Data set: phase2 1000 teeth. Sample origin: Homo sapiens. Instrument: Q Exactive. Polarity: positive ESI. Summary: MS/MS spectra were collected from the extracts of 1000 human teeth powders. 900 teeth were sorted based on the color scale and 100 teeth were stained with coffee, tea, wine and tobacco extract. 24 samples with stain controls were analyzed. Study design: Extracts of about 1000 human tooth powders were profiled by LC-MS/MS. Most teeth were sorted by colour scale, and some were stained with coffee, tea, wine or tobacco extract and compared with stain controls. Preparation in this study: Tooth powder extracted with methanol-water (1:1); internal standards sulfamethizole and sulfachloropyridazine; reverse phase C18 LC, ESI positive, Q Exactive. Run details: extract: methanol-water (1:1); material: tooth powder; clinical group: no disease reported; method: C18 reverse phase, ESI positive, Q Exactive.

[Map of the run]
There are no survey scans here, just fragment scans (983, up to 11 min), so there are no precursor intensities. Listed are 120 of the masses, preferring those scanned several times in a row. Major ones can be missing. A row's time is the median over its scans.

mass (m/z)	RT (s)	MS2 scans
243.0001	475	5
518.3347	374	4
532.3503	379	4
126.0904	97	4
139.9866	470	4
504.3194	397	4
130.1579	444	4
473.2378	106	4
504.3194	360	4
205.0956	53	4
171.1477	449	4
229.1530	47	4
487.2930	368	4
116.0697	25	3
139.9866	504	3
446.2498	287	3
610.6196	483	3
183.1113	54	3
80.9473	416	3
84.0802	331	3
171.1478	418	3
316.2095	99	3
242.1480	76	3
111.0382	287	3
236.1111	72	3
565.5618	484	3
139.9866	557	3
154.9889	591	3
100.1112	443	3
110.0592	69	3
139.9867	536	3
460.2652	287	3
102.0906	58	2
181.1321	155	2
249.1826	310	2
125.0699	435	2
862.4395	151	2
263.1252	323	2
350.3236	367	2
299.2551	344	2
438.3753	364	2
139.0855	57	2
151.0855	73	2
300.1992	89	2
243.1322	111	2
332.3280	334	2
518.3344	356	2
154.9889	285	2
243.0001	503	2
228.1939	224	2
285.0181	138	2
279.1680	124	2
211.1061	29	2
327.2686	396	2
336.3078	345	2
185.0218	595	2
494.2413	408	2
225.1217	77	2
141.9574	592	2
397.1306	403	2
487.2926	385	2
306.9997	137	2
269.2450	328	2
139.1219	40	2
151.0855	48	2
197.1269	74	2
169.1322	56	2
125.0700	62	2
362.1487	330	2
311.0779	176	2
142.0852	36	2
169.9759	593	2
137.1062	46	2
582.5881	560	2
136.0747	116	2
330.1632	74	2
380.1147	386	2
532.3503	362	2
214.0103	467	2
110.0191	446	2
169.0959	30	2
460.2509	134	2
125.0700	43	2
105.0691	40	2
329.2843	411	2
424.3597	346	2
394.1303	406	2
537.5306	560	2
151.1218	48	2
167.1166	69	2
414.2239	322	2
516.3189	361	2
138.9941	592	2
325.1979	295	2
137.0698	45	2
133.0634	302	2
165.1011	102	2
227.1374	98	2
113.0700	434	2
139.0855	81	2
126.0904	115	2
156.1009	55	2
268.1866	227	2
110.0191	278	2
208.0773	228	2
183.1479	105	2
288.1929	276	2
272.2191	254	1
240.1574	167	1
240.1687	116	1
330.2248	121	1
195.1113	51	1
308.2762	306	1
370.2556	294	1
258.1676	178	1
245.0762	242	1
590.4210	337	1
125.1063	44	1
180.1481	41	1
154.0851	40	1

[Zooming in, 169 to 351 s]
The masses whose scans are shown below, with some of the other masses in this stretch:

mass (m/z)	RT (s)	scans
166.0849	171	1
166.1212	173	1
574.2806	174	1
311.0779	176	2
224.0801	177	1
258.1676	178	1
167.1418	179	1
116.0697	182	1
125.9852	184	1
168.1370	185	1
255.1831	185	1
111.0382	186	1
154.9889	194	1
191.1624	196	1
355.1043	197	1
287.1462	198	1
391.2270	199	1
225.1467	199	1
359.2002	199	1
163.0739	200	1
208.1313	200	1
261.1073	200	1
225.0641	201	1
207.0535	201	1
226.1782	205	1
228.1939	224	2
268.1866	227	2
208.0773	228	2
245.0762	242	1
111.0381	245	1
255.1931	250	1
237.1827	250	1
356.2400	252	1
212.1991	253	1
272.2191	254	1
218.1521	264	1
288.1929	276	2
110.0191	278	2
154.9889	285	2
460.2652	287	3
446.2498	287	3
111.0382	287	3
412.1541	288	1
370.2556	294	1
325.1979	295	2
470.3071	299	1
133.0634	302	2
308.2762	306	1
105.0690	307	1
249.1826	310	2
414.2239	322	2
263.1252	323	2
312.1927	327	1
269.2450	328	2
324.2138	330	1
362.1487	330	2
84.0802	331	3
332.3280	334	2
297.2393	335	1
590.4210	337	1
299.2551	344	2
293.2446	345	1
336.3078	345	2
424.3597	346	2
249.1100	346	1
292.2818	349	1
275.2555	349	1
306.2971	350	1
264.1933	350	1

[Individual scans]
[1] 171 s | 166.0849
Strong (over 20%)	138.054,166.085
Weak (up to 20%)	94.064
Tentatively benzocaine, CCOC(=O)c1ccc(N)cc1 (C9H11NO2, [M+H]+).
Chance of each structure for C9H11NO2 [M+H]+:
- 0.67 benzocaine, CCOC(=O)c1ccc(N)cc1
- 0.10 Ethyl 3-aminobenzoate, CCOC(=O)c1cccc(N)c1
- 0.23 not listed
Peak formulas, by exact mass:
- 94.064: C6H8N+ (loss of C3H4O2)
- 138.054: C7H8NO2+ (loss of C2H4)
- 166.085: C9H12NO2+ precursor

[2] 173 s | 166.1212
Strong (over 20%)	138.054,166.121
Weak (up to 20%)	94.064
The ion is C10H16NO+. Much of the strong signal is not assigned to this ion.

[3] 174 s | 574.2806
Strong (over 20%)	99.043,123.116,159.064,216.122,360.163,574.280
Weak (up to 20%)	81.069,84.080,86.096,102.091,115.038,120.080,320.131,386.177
Best ion formula, uncertain: C27H44NO12+.
Peak formulas, by exact mass:
- 81.069: C6H9+
- 84.080: C5H10N+
- 86.096: C5H12N+
- 99.043: C5H7O2+
- 102.091: C5H12NO+
- 115.038: C5H7O3+
- 120.080: C8H10N+
- 123.116: C9H15+
- 159.064: C7H11O4+
- 216.122: C10H18NO4+
- 320.131: C13H22NO8+
- 360.163: C16H26NO8+
- 386.177: C18H28NO8+
- 574.280: C27H44NO12+ precursor

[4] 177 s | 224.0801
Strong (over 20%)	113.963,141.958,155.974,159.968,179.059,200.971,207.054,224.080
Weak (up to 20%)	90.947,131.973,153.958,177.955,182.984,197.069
Tentatively phenazine-1-carboxamide, NC(=O)c1cccc2nc3ccccc3nc12 (C13H9N3O, [M+H]+).

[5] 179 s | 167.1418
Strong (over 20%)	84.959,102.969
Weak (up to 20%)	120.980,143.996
The ion is C11H19O+. A better scan would help confirm this. Much of the strong signal is not assigned to this ion.

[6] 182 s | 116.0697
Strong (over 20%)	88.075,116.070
C5H10NO2+; most likely C5H9NO2 as [M+H]+. No structure assigned.
Peak formulas, by exact mass:
- 88.075: C4H10NO+ (loss of CO)
- 116.070: C5H10NO2+ precursor

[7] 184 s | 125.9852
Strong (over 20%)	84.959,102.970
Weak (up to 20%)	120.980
Likely calcium adduct ion: CaC3H4NO2+.

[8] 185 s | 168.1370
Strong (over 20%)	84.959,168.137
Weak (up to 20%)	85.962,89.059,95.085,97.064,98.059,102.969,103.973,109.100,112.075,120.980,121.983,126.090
The ion is C10H18NO+. A better scan would help confirm this.

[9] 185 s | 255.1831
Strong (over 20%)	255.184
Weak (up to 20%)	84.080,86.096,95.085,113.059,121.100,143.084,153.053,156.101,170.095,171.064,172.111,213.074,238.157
Precursor loses NH3 to 238.157. Fragments with one fitting formula: 172.111 C12H14N+, 170.095 C12H12N+, 143.084 C11H11+, 121.100 C9H13+, 95.085 C7H11+, 86.096 C5H12N+, 84.080 C5H10N+. Commonly read as 86.096 (leucine or isoleucine immonium), 84.080 (lysine or pipecolate immonium), though other structures fit. No confident formula. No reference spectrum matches.

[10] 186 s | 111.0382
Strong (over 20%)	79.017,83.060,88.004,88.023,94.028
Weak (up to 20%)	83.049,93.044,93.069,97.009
No confident formula. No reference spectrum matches.

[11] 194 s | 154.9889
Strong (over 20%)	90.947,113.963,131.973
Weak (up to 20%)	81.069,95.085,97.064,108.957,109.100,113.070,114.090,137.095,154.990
Likely iron adduct ion: FeC4H7N2O+.

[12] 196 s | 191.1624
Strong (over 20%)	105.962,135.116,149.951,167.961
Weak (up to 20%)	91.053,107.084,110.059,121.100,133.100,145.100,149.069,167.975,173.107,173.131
The ion is C10H23O3+. A better scan would help confirm this.

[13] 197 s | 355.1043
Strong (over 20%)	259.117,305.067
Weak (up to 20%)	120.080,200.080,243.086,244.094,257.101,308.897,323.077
C14H19N4O5S+; most likely C14H18N4O5S as [M+H]+. No structure assigned. A better scan would help confirm this.
Peak formulas, by exact mass:
- 120.080: C8H10N+
- 200.080: C11H10N3O+
- 243.086: C12H11N4O2+
- 244.094: C12H12N4O2+•
- 257.101: C13H13N4O2+
- 259.117: C13H15N4O2+ (loss of CH4O3S)
- 305.067: C13H13N4O3S+

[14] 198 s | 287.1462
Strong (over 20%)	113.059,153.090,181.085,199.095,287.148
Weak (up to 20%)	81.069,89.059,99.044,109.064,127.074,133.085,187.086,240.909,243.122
Best ion formula, uncertain: C14H23O6+. This spectrum alone may not be enough to confirm it.
Chance of each structure for C14H22O6 [M+H]+:
- 0.37 C=C(C)C(=O)OCCOCCOCCOC(=O)C(=C)C
- 0.63 not listed
Peak formulas, by exact mass:
- 81.069: C6H9+
- 89.059: C4H9O2+
- 99.044: C5H7O2+
- 109.064: C7H9O+
- 113.059: C6H9O2+
- 127.074: C7H11O2+
- 133.085: C6H13O3+
- 153.090: C9H13O2+
- 181.085: C10H13O3+
- 199.095: C10H15O4+ (loss of C4H8O2)
- 243.122: C12H19O5+ (loss of C2H4O)
- 287.148: C14H23O6+ precursor

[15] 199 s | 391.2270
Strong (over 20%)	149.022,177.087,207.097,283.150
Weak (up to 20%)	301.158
Likely Hexa(methoxymethyl)melamine, COCN(COC)c1nc(N(COC)COC)nc(N(COC)COC)n1 (C15H30N6O6, [M+H]+). Class: Organonitrogen compounds.
Chance of each structure for C15H30N6O6 [M+H]+:
- 0.79 Hexa(methoxymethyl)melamine, COCN(COC)c1nc(N(COC)COC)nc(N(COC)COC)n1
- 0.21 not listed
Peak formulas, by exact mass:
- 149.022: C8H5O3+
- 177.087: C7H9N6+
- 207.097: C8H11N6O+
- 283.150: C13H21N3O4+•
- 301.158: C11H21N6O4+ (loss of C4H10O2)

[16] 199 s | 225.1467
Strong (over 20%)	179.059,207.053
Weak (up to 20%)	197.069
The ion is C13H21O3+. A better scan would help confirm this.

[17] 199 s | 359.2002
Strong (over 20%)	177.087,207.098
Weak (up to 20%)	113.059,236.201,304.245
The ion is C14H27N6O5+. A better scan would help confirm this.
Peak formulas, by exact mass:
- 113.059: C6H9O2+
- 177.087: C7H9N6+
- 207.098: C10H13N3O2+•

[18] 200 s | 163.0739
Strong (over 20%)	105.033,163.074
C10H11O2+; most likely C10H10O2 as [M+H]+. No structure assigned.
Peak formulas, by exact mass:
- 105.033: C7H5O+ (loss of C3H6O)
- 163.074: C10H11O2+ precursor

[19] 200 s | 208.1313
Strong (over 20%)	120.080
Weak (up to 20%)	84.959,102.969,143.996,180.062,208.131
Best ion formula, uncertain: C12H18NO2+.
Peak formulas, by exact mass:
- 120.080: C8H10N+ (loss of C4H8O2)
- 208.131: C12H18NO2+ precursor

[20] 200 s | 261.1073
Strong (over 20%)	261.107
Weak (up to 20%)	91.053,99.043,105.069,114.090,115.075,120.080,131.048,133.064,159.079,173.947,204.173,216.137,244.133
Fragments with one fitting formula: 115.075 C6H11O2+, 105.069 C8H9+, 99.043 C5H7O2+, 91.053 C7H7+. No confident formula. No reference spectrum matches.

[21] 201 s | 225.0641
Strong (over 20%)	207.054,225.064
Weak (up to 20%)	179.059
Likely phenazine-1-carboxylic acid, O=C(O)c1cccc2nc3ccccc3nc12 (C13H8N2O2, [M+H]+). Class: Diazanaphthalenes.
Chance of each structure for C13H8N2O2 [M+H]+:
- 0.90 phenazine-1-carboxylic acid, O=C(O)c1cccc2nc3ccccc3nc12
- 0.10 not listed
Peak formulas, by exact mass:
- 179.059: C12H7N2+ (loss of CH2O2)
- 207.054: C13H7N2O+ (loss of H2O)
- 225.064: C13H9N2O2+ precursor

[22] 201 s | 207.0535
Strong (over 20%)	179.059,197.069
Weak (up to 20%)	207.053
Appears at about the same time as scan 21, and together they fit one molecule, C13H8N2O2, as [M+H]+ there and [M+H-H2O]+ here. Likely phenazine-1-carboxylic acid, O=C(O)c1cccc2nc3ccccc3nc12 (C13H8N2O2, [M+H-H2O]+).
Chance of each structure for C13H8N2O2 [M+H-H2O]+:
- 0.88 phenazine-1-carboxylic acid, O=C(O)c1cccc2nc3ccccc3nc12
- 0.12 not listed
Peak formulas, by exact mass:
- 179.059: C12H7N2+ (loss of CO)
- 207.053: C13H7N2O+ precursor

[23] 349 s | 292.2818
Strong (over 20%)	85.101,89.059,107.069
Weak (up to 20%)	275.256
[M+NH4]+ of C16H34O3; a weak lead is 2-(2-dodecoxyethoxy)ethanol, CCCCCCCCCCCCOCCOCCO or something close to it. Class: Organooxygen compounds.
Peak formulas, by exact mass:
- 85.101: C6H13+
- 107.069: C4H11O3+
- 275.256: C16H35O3+ (loss of NH3)

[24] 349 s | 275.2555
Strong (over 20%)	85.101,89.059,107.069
Comes out with scan 23, and together they fit one molecule, C16H34O3, as [M+NH4]+ there and [M+H]+ here. So this ion is probably C16H35O3+.
Peak formulas, by exact mass:
- 85.101: C6H13+
- 107.069: C4H11O3+

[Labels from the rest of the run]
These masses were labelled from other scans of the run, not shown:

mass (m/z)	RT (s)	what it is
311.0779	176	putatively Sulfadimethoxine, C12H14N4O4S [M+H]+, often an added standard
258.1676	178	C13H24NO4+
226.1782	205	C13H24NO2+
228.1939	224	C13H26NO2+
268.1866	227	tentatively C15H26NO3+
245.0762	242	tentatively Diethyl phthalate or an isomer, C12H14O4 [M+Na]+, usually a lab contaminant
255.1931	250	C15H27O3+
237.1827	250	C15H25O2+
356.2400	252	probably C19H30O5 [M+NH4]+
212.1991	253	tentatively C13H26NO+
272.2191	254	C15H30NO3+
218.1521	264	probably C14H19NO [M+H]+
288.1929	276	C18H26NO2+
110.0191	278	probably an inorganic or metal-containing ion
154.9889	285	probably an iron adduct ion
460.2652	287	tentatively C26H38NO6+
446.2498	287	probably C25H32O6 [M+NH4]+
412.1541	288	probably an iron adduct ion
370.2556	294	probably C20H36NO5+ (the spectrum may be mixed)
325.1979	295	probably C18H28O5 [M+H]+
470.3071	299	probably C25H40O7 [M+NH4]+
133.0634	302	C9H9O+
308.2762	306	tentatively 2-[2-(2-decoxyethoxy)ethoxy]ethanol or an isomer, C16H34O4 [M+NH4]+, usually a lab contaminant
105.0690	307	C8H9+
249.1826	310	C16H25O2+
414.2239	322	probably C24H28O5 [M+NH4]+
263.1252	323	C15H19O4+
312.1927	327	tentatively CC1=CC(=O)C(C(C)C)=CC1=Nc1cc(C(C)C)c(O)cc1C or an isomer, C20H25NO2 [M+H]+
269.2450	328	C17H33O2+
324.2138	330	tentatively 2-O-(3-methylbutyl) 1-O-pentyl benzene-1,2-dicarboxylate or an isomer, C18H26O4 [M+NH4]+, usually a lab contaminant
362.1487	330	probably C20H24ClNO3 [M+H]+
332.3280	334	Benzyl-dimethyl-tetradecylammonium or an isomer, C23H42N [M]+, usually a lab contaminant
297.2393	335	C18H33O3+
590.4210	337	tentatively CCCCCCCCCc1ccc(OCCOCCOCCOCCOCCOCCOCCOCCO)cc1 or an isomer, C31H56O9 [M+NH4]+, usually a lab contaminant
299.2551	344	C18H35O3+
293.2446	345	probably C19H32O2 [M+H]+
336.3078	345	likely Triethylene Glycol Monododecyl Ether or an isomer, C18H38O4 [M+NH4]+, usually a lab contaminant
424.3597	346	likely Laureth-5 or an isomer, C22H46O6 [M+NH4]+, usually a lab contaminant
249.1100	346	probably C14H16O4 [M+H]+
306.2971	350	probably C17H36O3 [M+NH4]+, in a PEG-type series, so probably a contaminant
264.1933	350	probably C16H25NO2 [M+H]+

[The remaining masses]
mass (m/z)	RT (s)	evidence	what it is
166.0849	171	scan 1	tentatively benzocaine, C9H11NO2 [M+H]+
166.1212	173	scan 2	probably C10H16NO+ (the spectrum may be mixed)
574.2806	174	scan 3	tentatively C27H44NO12+
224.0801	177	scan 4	tentatively phenazine-1-carboxamide, C13H9N3O [M+H]+
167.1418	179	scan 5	probably C11H19O+ (the spectrum may be mixed)
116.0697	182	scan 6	probably C5H9NO2 [M+H]+
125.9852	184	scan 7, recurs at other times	probably a calcium adduct ion (perhaps background, or a peak's tail)
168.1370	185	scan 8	probably C10H18NO+
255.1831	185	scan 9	not assigned
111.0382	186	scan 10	not assigned
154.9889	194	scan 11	probably an iron adduct ion
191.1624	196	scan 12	probably C10H23O3+
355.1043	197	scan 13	probably C14H18N4O5S [M+H]+
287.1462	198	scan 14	tentatively C14H23O6+
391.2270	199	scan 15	likely Hexa(methoxymethyl)melamine, C15H30N6O6 [M+H]+, usually a lab contaminant
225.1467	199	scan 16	probably C13H21O3+
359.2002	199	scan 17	probably C14H27N6O5+
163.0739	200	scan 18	probably C10H10O2 [M+H]+
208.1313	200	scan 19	tentatively C12H18NO2+
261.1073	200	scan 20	not assigned
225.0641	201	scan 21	likely phenazine-1-carboxylic acid, C13H8N2O2 [M+H]+
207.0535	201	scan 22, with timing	probably [M+H-H2O]+ of the molecule that gives 225.0641 (likely phenazine-1-carboxylic acid)
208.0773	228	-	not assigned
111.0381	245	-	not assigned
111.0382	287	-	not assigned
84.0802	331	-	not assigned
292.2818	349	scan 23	tentatively 2-(2-dodecoxyethoxy)ethanol or an isomer, C16H34O3 [M+NH4]+, usually a lab contaminant
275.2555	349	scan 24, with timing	probably [M+H]+ of the molecule that gives 292.2818 (tentatively 2-(2-dodecoxyethoxy)ethanol or an isomer), usually a lab contaminant

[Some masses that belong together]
- At 201 s, 2 masses probably come from one molecule, likely phenazine-1-carboxylic acid (C13H8N2O2): 225.0641 [M+H]+ and 207.0535 [M+H-H2O]+.
- At 349 s, 2 masses probably come from one molecule, tentatively 2-(2-dodecoxyethoxy)ethanol or an isomer (C16H34O3), usually a lab contaminant: 292.2818 [M+NH4]+ and 275.2555 [M+H]+.